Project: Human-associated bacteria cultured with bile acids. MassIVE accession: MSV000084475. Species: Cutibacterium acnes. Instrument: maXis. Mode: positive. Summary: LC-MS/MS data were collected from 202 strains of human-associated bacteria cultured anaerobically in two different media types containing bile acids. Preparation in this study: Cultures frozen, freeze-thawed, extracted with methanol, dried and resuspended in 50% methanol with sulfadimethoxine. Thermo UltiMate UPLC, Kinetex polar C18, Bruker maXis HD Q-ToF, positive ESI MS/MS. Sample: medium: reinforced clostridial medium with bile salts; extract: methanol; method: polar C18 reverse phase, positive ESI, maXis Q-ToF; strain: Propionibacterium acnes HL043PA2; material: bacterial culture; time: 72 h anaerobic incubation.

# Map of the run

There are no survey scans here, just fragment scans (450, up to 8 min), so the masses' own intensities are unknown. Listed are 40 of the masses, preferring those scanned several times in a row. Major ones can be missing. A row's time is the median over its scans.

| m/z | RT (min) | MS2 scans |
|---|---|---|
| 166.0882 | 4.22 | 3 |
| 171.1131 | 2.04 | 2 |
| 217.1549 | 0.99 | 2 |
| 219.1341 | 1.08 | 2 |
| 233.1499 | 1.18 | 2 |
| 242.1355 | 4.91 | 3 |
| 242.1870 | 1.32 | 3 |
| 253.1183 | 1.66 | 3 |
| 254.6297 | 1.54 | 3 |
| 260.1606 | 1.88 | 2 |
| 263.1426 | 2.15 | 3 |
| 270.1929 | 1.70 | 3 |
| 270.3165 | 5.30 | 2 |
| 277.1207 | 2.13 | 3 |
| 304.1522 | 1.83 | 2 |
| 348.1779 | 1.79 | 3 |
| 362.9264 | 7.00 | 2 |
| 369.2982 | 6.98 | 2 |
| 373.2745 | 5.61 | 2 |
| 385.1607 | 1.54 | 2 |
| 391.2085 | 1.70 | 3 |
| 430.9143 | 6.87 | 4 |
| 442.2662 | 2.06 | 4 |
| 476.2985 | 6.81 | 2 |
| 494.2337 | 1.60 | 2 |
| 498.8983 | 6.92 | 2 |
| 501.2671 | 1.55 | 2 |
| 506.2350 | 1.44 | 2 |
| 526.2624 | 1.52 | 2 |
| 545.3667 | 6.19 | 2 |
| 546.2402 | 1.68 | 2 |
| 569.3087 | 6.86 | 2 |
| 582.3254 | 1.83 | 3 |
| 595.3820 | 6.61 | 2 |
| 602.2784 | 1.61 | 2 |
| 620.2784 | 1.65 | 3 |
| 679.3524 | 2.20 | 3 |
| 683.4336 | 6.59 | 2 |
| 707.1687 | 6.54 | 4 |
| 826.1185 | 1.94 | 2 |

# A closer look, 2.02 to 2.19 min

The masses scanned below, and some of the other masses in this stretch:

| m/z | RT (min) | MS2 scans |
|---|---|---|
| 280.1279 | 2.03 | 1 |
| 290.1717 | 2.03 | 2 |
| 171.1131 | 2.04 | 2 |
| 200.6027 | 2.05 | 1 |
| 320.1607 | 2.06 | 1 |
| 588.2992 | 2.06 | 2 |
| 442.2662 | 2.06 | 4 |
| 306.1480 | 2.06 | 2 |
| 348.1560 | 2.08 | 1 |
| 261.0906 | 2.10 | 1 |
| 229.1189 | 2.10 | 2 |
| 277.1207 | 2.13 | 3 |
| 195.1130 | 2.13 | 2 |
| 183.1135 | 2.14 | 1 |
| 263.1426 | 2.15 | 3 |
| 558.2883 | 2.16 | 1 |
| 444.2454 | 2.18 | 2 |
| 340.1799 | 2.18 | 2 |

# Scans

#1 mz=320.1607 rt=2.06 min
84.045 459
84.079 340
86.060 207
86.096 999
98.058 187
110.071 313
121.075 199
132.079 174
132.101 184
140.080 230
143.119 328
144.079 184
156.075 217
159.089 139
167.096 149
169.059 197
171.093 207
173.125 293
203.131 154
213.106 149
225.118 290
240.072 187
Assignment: Best ion formula, uncertain: C16H22N3O4+.

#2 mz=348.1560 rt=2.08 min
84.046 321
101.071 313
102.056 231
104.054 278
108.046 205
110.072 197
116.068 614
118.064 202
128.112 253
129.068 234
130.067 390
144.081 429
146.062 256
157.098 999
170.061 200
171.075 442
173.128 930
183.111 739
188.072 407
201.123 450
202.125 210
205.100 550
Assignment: Best ion formula, uncertain: C17H22N3O5+. This scan alone may not settle the call.

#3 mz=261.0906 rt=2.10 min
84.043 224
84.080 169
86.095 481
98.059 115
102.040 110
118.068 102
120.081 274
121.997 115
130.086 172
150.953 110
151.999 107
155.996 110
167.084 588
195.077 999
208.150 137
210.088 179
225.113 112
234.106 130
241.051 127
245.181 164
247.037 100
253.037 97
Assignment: Best ion formula, uncertain: C10H17N2O4S+. This scan alone may not settle the call.

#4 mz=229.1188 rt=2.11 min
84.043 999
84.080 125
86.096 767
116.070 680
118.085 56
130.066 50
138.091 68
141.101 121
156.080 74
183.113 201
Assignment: C10H17N2O4+; most likely C10H16N2O4 as [M+H]+. No structure assigned. Likely class: Carboxylic acids and derivatives.
Peaks:
m/z 84.043 C4H6NO+
m/z 86.096 C5H12N+
m/z 116.070 C5H10NO2+
m/z 118.085 C5H12NO2+
m/z 130.066 C9H8N+
m/z 138.091 C8H12NO+
m/z 183.113 C9H15N2O2+

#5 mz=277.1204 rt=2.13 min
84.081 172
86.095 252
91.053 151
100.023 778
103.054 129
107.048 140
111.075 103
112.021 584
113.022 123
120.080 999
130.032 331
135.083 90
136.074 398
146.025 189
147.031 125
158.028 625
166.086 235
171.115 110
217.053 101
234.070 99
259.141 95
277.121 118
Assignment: By mass alone: 120.080 C8H10N+, 103.054 C8H7+, 91.053 C7H7+, 84.081 C5H10N+. Possible markers: 120.080 (phenylalanine immonium), 91.053 (benzyl or tropylium), 84.081 (lysine or pipecolate immonium).

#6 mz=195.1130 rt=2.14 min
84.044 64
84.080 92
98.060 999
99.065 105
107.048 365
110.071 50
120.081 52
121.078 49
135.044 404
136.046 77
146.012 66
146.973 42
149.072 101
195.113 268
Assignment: The ion is C10H15N2O2+. This scan alone may not settle the call.
Peaks:
m/z 84.044 C4H6NO+
m/z 84.080 C5H10N+
m/z 98.060 C5H8NO+
m/z 120.081 C8H10N+
m/z 135.044 C8H7O2+
m/z 195.113 precursor

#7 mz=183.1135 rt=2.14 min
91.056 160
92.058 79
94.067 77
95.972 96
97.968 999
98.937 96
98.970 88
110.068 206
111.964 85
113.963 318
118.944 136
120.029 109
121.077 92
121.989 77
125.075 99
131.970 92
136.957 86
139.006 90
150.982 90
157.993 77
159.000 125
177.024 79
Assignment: Best ion formula, uncertain: C9H15N2O2+. This scan alone may not settle the call. Some main peaks are unassigned, so the spectrum may be mixed.

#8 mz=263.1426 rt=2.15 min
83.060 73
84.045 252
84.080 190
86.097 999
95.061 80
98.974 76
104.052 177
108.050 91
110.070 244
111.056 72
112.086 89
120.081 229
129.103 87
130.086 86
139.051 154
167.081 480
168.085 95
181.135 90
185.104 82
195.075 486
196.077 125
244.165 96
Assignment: C11H23N2O3S+; most likely C11H22N2O3S as [M+H]+. No structure assigned. This scan alone may not settle the call.
Peaks:
m/z 83.060 C4H7N2+
m/z 84.045 C4H6NO+
m/z 84.080 C5H10N+
m/z 86.097 C5H12N+
m/z 95.061 C5H7N2+
m/z 104.052 C4H10NS+
m/z 111.056 C5H7N2O+
m/z 120.081 C8H10N+
m/z 130.086 C6H12NO2+
m/z 139.051 C6H7N2O2+
m/z 167.081 C8H11N2O2+

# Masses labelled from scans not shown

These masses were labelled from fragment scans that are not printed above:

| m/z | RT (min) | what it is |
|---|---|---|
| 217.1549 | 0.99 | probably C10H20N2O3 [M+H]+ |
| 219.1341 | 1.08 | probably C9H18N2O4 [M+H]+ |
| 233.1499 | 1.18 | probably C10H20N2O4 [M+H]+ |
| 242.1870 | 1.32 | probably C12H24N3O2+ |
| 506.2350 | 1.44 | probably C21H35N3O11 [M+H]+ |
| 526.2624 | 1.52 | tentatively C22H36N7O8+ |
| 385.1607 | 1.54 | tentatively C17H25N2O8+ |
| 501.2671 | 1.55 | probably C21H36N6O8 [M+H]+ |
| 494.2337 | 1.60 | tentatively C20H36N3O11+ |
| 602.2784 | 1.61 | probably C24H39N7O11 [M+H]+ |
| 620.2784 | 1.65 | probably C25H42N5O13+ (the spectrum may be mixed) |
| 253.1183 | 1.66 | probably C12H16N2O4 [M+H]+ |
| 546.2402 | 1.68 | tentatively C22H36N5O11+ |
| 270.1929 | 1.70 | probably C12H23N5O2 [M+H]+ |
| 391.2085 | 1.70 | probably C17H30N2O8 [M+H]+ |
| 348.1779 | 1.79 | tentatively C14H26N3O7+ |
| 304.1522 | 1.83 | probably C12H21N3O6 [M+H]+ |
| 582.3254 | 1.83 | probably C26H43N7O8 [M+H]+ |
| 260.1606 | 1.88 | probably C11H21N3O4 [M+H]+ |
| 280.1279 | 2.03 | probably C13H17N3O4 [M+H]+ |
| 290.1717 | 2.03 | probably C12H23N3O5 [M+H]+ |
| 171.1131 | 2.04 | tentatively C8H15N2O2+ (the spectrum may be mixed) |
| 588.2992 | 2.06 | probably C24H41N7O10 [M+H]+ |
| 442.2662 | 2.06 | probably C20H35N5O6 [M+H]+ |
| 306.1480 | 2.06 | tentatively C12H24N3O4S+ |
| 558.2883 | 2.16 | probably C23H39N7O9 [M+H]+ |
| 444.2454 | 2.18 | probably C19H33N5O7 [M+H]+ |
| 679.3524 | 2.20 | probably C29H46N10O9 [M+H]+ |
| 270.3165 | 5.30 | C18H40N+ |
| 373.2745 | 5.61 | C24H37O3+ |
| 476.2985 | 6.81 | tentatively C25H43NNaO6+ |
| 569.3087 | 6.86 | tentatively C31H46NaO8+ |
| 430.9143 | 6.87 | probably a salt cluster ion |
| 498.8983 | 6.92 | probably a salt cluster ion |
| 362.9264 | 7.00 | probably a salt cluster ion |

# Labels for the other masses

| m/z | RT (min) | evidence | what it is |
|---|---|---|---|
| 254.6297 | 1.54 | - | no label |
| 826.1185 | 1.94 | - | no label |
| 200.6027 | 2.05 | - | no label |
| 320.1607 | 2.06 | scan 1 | tentatively C16H22N3O4+ |
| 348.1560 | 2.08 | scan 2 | tentatively C17H22N3O5+ |
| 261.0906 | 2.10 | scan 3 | tentatively C10H17N2O4S+ |
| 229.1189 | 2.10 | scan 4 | probably C10H16N2O4 [M+H]+ |
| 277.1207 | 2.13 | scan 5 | no label |
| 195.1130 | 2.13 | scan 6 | probably C10H15N2O2+ |
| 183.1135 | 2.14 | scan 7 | tentatively C9H15N2O2+ (the spectrum may be mixed) |
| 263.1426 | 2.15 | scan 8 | probably C11H22N2O3S [M+H]+ |
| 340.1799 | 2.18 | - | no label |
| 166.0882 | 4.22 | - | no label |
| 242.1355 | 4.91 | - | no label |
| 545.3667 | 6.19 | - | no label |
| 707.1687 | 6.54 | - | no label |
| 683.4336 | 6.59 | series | probably an ethoxylated polymer, one of a series 44.026 Da apart in neutral mass |
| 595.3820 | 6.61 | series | probably an ethoxylated polymer, one of a series 44.026 Da apart in neutral mass |
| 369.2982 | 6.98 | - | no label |